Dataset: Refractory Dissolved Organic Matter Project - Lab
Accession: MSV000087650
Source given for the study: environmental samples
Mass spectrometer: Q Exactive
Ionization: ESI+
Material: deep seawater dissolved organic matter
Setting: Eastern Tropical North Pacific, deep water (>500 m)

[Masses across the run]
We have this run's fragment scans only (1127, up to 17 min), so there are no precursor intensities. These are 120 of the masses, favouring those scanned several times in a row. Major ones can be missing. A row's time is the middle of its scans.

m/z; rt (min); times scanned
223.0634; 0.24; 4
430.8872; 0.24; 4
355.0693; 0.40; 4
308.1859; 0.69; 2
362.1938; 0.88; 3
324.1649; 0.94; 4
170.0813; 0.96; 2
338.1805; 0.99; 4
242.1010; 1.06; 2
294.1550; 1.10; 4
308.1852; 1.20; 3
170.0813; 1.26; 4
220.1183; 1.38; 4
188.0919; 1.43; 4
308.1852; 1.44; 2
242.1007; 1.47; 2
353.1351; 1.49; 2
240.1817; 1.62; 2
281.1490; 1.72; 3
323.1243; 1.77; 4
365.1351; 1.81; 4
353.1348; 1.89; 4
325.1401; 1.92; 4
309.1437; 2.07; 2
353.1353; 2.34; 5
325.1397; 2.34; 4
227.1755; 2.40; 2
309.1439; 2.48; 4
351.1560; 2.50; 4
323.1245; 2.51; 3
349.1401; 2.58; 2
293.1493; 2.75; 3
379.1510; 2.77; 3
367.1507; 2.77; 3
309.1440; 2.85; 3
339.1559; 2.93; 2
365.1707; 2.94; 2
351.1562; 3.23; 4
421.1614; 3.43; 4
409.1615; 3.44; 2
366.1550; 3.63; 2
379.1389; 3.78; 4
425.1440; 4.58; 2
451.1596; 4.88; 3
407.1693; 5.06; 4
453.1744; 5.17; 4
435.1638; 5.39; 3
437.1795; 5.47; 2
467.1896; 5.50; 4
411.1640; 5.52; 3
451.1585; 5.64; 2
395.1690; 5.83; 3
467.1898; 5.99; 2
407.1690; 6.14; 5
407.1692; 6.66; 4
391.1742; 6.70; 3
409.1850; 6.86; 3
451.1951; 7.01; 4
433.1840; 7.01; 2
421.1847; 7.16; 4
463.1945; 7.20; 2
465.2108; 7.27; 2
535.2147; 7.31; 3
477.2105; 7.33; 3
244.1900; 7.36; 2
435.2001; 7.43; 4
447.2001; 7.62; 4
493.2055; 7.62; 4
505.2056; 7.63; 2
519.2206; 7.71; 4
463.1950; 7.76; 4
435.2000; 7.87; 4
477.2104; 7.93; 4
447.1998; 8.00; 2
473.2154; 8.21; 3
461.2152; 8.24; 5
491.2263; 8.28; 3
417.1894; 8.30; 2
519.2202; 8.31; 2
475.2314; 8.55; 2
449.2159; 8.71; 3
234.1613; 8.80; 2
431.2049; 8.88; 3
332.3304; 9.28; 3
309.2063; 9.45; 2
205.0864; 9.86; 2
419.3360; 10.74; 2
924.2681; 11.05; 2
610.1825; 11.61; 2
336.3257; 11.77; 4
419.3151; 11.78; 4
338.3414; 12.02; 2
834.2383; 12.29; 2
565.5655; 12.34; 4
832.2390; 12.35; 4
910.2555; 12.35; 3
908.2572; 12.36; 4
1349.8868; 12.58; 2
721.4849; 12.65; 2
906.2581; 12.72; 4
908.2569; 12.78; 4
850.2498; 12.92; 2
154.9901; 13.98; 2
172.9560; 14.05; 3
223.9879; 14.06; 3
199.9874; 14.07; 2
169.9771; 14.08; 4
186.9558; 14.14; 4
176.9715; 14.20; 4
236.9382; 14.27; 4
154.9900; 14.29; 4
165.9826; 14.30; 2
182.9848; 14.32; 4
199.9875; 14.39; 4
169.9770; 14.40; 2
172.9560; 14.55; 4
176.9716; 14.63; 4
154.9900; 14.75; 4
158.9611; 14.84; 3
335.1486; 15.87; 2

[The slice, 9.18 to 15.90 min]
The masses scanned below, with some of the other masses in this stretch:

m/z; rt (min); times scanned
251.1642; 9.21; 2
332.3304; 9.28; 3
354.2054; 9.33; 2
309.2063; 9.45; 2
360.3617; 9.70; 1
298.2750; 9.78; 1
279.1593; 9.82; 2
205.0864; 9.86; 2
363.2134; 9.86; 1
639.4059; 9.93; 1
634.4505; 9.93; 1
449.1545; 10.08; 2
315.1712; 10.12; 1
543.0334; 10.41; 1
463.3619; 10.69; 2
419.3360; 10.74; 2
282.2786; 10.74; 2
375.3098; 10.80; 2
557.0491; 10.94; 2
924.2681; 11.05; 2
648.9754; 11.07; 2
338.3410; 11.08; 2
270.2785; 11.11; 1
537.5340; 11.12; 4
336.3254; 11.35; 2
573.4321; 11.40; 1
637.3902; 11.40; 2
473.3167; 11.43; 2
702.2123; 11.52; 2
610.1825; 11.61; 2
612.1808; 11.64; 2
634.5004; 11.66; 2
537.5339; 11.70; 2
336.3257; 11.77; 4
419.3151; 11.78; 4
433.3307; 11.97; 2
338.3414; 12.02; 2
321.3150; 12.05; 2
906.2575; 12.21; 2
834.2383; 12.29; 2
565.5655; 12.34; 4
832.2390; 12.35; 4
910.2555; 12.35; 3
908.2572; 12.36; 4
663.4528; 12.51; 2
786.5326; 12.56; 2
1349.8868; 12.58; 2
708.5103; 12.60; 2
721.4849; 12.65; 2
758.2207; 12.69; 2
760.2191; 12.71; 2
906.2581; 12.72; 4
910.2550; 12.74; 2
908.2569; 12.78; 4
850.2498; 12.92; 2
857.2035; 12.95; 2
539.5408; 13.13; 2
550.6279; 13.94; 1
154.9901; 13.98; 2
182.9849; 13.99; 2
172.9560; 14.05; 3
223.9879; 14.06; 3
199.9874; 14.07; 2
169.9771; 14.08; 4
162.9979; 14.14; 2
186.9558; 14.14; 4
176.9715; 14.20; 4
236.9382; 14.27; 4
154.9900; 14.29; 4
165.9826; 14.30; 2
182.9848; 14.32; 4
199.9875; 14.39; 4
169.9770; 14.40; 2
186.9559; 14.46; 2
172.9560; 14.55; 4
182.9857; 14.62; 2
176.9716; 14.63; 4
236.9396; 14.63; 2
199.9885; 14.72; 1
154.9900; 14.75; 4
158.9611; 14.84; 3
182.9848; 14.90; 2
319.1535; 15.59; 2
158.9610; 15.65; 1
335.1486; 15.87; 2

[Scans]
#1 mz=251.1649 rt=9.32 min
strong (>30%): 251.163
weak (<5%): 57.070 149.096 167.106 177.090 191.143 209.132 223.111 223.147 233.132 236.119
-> Ion C15H23O3+, likely [M+H]+ of C15H22O3; structure open. Confidence 0.83.
Peaks:
  57.070 C4H9+
  149.096 C10H13O+
  167.106 C10H15O2+ loss of C5H8O
  177.090 C11H13O2+ loss of C4H10O
  191.143 C13H19O+ loss of C2H4O2
  251.163 C15H23O3+ precursor

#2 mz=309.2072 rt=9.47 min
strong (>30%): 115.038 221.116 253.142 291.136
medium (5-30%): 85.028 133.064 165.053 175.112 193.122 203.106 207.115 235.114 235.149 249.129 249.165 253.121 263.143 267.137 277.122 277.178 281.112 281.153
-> Best ion formula, uncertain: C18H29O4+. Confidence 0.65.
Peaks:
  85.028 C4H5O2+
  115.038 C5H7O3+
  133.064 C9H9O+
  165.053 C9H9O3+
  175.112 C12H15O+
  193.122 C12H17O2+
  221.116 C13H17O3+ loss of C5H12O
  253.142 C14H21O4+ loss of C4H8
  277.178 C17H25O3+ loss of CH4O

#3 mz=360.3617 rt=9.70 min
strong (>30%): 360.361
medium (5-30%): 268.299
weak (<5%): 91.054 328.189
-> Tentatively Cetalkonium, CCCCCCCCCCCCCCCC[N+](C)(C)Cc1ccccc1 or a related isomer (C25H46N, [M]+). Confidence 0.60. Likely class: Benzene and substituted derivatives.
Peaks:
  91.054 C7H7+
  268.299 C18H38N+ loss of C7H8
  360.361 C25H46N+ precursor

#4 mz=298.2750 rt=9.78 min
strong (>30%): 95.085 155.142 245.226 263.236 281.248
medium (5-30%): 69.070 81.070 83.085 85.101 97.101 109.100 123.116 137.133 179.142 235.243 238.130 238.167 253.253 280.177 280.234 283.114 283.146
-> Best ion formula, uncertain: C18H36NO2+. Another ion of the same compound would help confirm this. Confidence 0.62.
Peaks:
  69.070 C5H9+
  81.070 C6H9+
  83.085 C6H11+
  85.101 C6H13+
  95.085 C7H11+
  97.101 C7H13+
  109.100 C8H13+
  123.116 C9H15+
  137.133 C10H17+
  155.142 C10H19O+
  245.226 C18H29+ loss of 2 H2O + NH3
  263.236 C18H31O+ loss of H2O + NH3

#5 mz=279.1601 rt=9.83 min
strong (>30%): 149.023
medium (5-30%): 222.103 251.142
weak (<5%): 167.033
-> Tentatively Dibutyl phthalate, CCCCOC(=O)c1ccccc1C(=O)OCCCC or a related isomer (C16H22O4, [M+H]+). Confidence 0.50. Likely class: Benzene and substituted derivatives.
Peaks:
  149.023 C8H5O3+

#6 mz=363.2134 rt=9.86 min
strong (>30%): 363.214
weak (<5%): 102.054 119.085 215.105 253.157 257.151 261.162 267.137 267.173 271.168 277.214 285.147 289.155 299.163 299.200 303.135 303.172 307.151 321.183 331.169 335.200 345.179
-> Best ion formula, uncertain: C19H32NaO5+. The call may need more than this one scan.

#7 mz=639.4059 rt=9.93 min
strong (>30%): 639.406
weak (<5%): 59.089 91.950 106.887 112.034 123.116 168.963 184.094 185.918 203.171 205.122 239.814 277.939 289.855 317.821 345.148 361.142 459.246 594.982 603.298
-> Ion formula C33H60NaO10+; adduct and structure open. Another ion of the same compound would help confirm this.

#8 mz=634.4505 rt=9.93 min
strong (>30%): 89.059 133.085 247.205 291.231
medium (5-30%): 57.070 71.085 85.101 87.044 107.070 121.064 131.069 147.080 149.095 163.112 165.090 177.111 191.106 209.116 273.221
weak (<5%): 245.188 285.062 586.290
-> [M+NH4]+ of Nonoxynol-9 (C33H60O10); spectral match. CCCCCCCCCc1ccc(OCCOCCOCCOCCOCCOCCOCCOCCOCCO)cc1. (Benzenoids > Phenol ethers).
Peaks:
  57.070 C4H9+ (piece *CCCC)
  71.085 C5H11+ (piece *CCCCC)
  85.101 C6H13+ (piece *CCCCCC)
  87.044 C4H7O2+
  89.059 C4H9O2+ (piece *CCOCCO)
  107.070 C4H11O3+ (piece *OCCOCCO)
  121.064 C8H9O+
  131.069 C6H11O3+
  133.085 C6H13O3+ (piece *CCOCCOCCO)
  147.080 C10H11O+
  149.095 C10H13O+
  163.112 C11H15O+
  165.090 C10H13O2+
  177.111 C8H17O4+ (piece *CCOCCOCCOCCO)
  191.106 C12H15O2+
  209.116 C12H17O3+
  247.205 C17H27O+ (piece *CCOc1ccc(CCCCCCCCC)cc1)
  273.221 C19H29O+
  291.231 C19H31O2+ (piece *CCOCCOc1ccc(CCCCCCCCC)cc1)

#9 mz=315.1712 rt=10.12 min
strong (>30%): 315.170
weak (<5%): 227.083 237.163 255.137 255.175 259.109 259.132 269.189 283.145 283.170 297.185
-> Precursor loses CH4O to 283.145, C4H8 to 259.109. No confident formula. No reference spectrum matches.

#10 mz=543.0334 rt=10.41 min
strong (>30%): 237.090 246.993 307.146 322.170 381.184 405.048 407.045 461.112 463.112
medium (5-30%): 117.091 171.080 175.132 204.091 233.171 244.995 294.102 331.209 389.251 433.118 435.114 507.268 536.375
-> By mass alone: 117.091 C6H13O2+. No confident formula. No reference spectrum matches.

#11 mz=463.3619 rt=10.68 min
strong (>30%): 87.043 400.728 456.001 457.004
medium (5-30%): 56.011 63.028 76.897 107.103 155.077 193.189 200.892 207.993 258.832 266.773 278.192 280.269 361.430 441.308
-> Best ion formula, uncertain: C25H51O7+. A better scan would help confirm this.

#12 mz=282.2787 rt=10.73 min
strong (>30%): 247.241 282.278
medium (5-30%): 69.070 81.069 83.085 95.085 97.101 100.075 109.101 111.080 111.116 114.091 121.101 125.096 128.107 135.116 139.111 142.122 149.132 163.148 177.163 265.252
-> Tentatively the lipid FA 18:1 amide (C18H35NO, [M+H]+). Confidence 0.57.
Peaks:
  69.070 C5H9+
  81.069 C6H9+
  83.085 C6H11+
  95.085 C7H11+
  97.101 C7H13+
  100.075 C5H10NO+
  109.101 C8H13+
  111.080 C7H11O+
  111.116 C8H15+
  114.091 C6H12NO+
  121.101 C9H13+
  125.096 C8H13O+
  128.107 C7H14NO+
  135.116 C10H15+
  139.111 C9H15O+
  142.122 C8H16NO+
  149.132 C11H17+
  247.241 C18H31+ loss of H2O + NH3
  265.252 C18H33O+ loss of NH3
  282.278 C18H36NO+ precursor

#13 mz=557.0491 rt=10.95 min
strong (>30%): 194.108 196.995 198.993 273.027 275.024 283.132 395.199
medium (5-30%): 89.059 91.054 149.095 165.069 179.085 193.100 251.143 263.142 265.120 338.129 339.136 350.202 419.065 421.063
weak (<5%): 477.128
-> By mass alone: 149.095 C10H13O+, 91.054 C7H7+, 89.059 C4H9O2+. No confident formula. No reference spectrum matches.

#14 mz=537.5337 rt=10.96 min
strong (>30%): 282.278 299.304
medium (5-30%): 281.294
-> Likely N-[2-(hexadecanoylamino)ethyl]hexadecanamide, CCCCCCCCCCCCCCCC(=O)NCCNC(=O)CCCCCCCCCCCCCCC or a close isomer (C34H68N2O2, [M+H]+). Confidence 0.73. Likely class: Fatty Acyls.
Peaks:
  281.294 C18H37N2+
  282.278 C18H36NO+
  299.304 C18H39N2O+

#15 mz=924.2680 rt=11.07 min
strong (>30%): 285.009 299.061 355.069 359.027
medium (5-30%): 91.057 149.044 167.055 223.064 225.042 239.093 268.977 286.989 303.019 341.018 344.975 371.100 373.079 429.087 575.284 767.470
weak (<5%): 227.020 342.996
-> Likely siloxane background ion. Confidence 0.95.

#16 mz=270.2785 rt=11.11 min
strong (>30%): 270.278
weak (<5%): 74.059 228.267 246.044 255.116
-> Ion C17H36NO+, likely [M+H]+ of C17H35NO; structure open. Confidence 0.79.
Peaks:
  74.059 C3H8NO+
  228.267 C15H34N+ loss of C2H2O
  270.278 C17H36NO+ precursor
Chance of each structure for C17H35NO [M+H]+:
  0.44 Capsi-amide, CC(=O)NCCCCCCCCCCCCC(C)C
  0.10 N-methyl-N-tetradecylacetamide, CCCCCCCCCCCCCCN(C)C(C)=O
  0.46 not listed

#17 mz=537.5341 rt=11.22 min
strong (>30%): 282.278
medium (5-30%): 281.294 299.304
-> Likely N-[2-(hexadecanoylamino)ethyl]hexadecanamide, CCCCCCCCCCCCCCCC(=O)NCCNC(=O)CCCCCCCCCCCCCCC or a close isomer (C34H68N2O2, [M+H]+). Confidence 0.73. Likely class: Fatty Acyls.
Peaks:
  281.294 C18H37N2+
  282.278 C18H36NO+
  299.304 C18H39N2O+

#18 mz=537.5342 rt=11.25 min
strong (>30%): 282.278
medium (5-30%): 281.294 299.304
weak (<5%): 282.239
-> Likely N-[2-(hexadecanoylamino)ethyl]hexadecanamide, CCCCCCCCCCCCCCCC(=O)NCCNC(=O)CCCCCCCCCCCCCCC or a close isomer (C34H68N2O2, [M+H]+). Confidence 0.73.
Peaks:
  281.294 C18H37N2+
  282.278 C18H36NO+
  299.304 C18H39N2O+

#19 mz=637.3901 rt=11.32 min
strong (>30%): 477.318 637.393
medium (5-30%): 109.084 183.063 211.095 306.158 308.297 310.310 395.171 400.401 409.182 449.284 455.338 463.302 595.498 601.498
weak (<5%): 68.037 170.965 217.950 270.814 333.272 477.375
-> Ion C33H58NaO10+, likely [M+Na]+ of C33H58O10; structure open. Confidence 0.75.
Peaks:
  183.063 C7H12NaO4+
  211.095 C11H15O4+
  409.182 C19H30NaO8+
  449.284 C24H42NaO6+
  477.375 C26H53O7+
  637.393 C33H58NaO10+ precursor

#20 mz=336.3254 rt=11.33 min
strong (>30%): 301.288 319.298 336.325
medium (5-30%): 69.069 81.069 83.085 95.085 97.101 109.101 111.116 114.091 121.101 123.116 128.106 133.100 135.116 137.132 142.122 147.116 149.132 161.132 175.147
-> Ion formula C22H42NO+; adduct and structure open. Confidence 0.99.
Peaks:
  69.069 C5H9+
  81.069 C6H9+
  83.085 C6H11+
  95.085 C7H11+
  97.101 C7H13+
  109.101 C8H13+
  111.116 C8H15+
  114.091 C6H12NO+
  121.101 C9H13+
  123.116 C9H15+
  128.106 C7H14NO+
  133.100 C10H13+
  135.116 C10H15+
  137.132 C10H17+
  142.122 C8H16NO+
  147.116 C11H15+
  149.132 C11H17+
  161.132 C12H17+
  175.147 C13H19+
  301.288 C22H37+ loss of H2O + NH3
  319.298 C22H39O+ loss of NH3
  336.325 C22H42NO+ precursor

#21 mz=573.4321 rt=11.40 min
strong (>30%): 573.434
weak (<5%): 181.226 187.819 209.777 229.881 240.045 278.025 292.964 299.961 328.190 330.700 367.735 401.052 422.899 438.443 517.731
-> Ion formula C30H62NaO8+; adduct and structure open. Another ion of the same compound would help confirm this.

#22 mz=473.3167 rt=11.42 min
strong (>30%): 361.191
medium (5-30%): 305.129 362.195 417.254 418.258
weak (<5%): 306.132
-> Ion C29H46O3P+, likely [M+H]+ of C29H45O3P; structure open. Confidence 0.76.
Peaks:
  305.129 C17H22O3P+
  361.191 C21H30O3P+
  417.254 C25H38O3P+ loss of C4H8

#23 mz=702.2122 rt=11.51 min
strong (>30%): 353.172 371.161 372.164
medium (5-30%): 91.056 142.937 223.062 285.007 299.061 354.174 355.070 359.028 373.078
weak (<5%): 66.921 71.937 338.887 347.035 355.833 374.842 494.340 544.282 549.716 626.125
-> Likely siloxane background ion. Confidence 0.95.

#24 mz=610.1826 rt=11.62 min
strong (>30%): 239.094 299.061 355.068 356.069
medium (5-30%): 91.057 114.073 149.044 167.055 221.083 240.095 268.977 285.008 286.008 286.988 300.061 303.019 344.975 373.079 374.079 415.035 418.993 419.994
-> Likely siloxane background ion. Confidence 0.95.

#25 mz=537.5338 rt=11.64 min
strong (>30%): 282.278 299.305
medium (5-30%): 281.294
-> Likely N-[2-(hexadecanoylamino)ethyl]hexadecanamide, CCCCCCCCCCCCCCCC(=O)NCCNC(=O)CCCCCCCCCCCCCCC or a close isomer (C34H68N2O2, [M+H]+). Confidence 0.73. Likely class: Fatty Acyls.
Peaks:
  281.294 C18H37N2+
  282.278 C18H36NO+
  299.305 C18H39N2O+

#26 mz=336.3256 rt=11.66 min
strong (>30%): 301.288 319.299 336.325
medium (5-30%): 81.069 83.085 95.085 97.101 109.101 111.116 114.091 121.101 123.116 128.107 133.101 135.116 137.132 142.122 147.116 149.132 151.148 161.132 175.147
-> Ion formula C22H42NO+; adduct and structure open. Confidence 0.99.
Peaks:
  81.069 C6H9+
  83.085 C6H11+
  95.085 C7H11+
  97.101 C7H13+
  109.101 C8H13+
  111.116 C8H15+
  114.091 C6H12NO+
  121.101 C9H13+
  123.116 C9H15+
  128.107 C7H14NO+
  133.101 C10H13+
  135.116 C10H15+
  137.132 C10H17+
  142.122 C8H16NO+
  147.116 C11H15+
  149.132 C11H17+
  151.148 C11H19+
  161.132 C12H17+
  175.147 C13H19+
  301.288 C22H37+ loss of H2O + NH3
  319.299 C22H39O+ loss of NH3
  336.325 C22H42NO+ precursor

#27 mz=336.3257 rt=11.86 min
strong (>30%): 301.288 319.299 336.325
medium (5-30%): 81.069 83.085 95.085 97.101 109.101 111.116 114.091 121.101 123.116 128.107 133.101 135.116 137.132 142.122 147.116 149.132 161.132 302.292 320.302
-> Tentatively the lipid FA 22:2 amide (C22H41NO, [M+H]+). Confidence 0.62.
Peaks:
  81.069 C6H9+
  83.085 C6H11+
  95.085 C7H11+
  97.101 C7H13+
  109.101 C8H13+
  111.116 C8H15+
  114.091 C6H12NO+
  121.101 C9H13+
  123.116 C9H15+
  128.107 C7H14NO+
  133.101 C10H13+
  135.116 C10H15+
  137.132 C10H17+
  142.122 C8H16NO+
  147.116 C11H15+
  149.132 C11H17+
  161.132 C12H17+
  301.288 C22H37+ loss of H2O + NH3
  319.299 C22H39O+ loss of NH3
  336.325 C22H42NO+ precursor

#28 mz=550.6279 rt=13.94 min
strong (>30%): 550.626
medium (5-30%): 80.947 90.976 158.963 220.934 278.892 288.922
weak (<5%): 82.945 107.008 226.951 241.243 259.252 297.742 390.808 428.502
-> Likely inorganic or metal-containing ion. Confidence 0.80.

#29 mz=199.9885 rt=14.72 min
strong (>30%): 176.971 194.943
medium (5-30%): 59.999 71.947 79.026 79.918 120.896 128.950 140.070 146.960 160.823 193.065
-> Likely inorganic or metal-containing ion. Confidence 0.80.

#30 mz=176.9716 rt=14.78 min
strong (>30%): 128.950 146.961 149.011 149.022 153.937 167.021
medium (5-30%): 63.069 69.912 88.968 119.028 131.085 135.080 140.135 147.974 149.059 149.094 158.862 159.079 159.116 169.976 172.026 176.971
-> Likely metal adduct ion. A better scan would help confirm this. Confidence 0.75.

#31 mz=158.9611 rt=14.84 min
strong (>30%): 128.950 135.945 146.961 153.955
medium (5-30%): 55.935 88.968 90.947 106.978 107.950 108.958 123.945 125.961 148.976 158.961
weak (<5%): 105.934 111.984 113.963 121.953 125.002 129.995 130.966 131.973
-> Likely inorganic or metal-containing ion. Confidence 0.80.

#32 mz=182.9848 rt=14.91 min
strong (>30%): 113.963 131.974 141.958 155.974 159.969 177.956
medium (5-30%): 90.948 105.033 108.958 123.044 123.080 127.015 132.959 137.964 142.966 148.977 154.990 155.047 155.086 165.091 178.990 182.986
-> Likely inorganic or metal-containing ion. Confidence 0.80.

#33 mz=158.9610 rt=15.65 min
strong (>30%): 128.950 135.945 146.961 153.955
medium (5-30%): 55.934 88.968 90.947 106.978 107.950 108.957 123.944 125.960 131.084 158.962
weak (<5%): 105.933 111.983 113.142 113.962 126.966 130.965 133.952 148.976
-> Likely inorganic or metal-containing ion. Confidence 0.80.

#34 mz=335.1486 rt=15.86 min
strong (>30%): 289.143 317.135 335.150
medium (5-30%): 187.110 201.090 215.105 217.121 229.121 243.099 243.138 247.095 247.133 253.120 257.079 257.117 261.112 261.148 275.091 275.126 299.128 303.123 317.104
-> Precursor loses CH2O2 to 289.143, C2H4O2 to 275.126, C2H2O3 to 261.148. No confident formula. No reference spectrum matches.

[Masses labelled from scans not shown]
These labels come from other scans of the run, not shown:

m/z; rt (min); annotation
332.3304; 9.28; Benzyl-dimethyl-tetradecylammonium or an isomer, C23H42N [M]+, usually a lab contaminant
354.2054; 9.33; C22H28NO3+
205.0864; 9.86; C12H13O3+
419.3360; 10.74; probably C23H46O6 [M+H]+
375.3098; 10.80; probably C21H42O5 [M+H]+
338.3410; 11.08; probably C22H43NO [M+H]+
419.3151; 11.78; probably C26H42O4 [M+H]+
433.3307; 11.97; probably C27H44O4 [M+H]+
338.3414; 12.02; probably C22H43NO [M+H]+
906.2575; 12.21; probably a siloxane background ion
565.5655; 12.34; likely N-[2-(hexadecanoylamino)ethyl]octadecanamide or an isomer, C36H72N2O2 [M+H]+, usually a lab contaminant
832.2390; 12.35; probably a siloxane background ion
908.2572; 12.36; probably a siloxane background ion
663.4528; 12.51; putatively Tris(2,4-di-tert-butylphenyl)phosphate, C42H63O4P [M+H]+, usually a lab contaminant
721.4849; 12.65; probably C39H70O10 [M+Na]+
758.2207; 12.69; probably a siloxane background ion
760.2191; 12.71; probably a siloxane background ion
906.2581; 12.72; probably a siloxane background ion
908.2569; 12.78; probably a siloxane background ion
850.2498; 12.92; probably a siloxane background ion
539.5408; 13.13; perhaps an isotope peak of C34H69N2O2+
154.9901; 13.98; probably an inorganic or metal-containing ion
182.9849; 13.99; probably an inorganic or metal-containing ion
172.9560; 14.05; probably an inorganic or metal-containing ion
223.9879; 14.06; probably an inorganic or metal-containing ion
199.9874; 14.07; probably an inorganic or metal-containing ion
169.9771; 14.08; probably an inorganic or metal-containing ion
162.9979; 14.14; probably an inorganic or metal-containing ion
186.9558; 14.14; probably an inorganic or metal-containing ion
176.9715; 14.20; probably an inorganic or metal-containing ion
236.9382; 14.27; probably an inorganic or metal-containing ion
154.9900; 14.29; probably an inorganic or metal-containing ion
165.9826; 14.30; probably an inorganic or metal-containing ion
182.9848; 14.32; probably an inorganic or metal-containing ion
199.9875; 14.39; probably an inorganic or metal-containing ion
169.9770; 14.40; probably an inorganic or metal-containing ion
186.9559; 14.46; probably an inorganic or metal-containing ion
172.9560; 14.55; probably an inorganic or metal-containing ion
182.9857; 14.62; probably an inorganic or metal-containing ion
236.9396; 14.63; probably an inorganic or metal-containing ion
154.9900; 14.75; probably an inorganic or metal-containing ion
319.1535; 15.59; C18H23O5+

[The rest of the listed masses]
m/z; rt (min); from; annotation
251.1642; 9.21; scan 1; probably C15H22O3 [M+H]+
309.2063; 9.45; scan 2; tentatively C18H29O4+
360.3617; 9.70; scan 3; tentatively Cetalkonium or an isomer, C25H46N [M]+, usually a lab contaminant
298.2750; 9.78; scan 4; tentatively C18H36NO2+
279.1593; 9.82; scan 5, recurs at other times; tentatively Dibutyl phthalate or an isomer, C16H22O4 [M+H]+, usually a lab contaminant (perhaps background, or a peak's tail)
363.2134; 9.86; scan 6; tentatively C19H32NaO5+
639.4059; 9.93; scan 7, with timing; probably [M+Na]+ of the molecule that gives 634.4505 (putatively Nonoxynol-9), usually a lab contaminant
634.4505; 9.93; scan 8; putatively Nonoxynol-9, C33H60O10 [M+NH4]+, usually a lab contaminant
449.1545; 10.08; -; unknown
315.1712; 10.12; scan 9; unknown
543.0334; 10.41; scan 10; unknown
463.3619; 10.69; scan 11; tentatively C25H51O7+
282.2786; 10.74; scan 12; tentatively FA 18:1 amide, C18H35NO [M+H]+, usually a lab contaminant
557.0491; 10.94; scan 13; unknown
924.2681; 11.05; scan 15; probably a siloxane background ion
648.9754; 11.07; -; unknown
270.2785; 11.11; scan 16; probably C17H35NO [M+H]+
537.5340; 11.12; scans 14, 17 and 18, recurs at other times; likely N-[2-(hexadecanoylamino)ethyl]hexadecanamide or an isomer, C34H68N2O2 [M+H]+, usually a lab contaminant (perhaps background, or a peak's tail)
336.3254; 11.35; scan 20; C22H42NO+
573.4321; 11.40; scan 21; probably C30H62NaO8+
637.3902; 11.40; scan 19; probably C33H58O10 [M+Na]+
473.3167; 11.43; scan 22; probably C29H45O3P [M+H]+
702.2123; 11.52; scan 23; probably a siloxane background ion
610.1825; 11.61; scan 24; probably a siloxane background ion
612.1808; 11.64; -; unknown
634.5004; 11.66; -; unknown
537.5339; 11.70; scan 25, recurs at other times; likely N-[2-(hexadecanoylamino)ethyl]hexadecanamide or an isomer, C34H68N2O2 [M+H]+, usually a lab contaminant (perhaps background, or a peak's tail)
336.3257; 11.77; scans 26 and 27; tentatively FA 22:2 amide, C22H41NO [M+H]+, usually a lab contaminant
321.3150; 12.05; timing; probably [M+H-NH3]+ of the molecule that gives 338.3414 (C22H43NO)
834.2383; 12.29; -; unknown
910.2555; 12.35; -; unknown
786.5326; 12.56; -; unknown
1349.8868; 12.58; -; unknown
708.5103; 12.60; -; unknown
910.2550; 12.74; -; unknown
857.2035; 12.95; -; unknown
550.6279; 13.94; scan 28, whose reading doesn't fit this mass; unknown
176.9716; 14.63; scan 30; probably a metal adduct ion
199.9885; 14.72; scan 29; probably an inorganic or metal-containing ion
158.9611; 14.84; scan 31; probably an inorganic or metal-containing ion
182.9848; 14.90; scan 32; probably an inorganic or metal-containing ion
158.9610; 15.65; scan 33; probably an inorganic or metal-containing ion
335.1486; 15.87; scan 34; unknown

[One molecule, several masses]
- At 9.93 min, 2 masses probably come from one molecule, putatively Nonoxynol-9 (C33H60O10), usually a lab contaminant: 634.4505 [M+NH4]+ and 639.4059 [M+Na]+.
- At 12.02 min, 2 masses probably come from one molecule, C22H43NO: 338.3414 [M+H]+ and 321.3150 [M+H-NH3]+.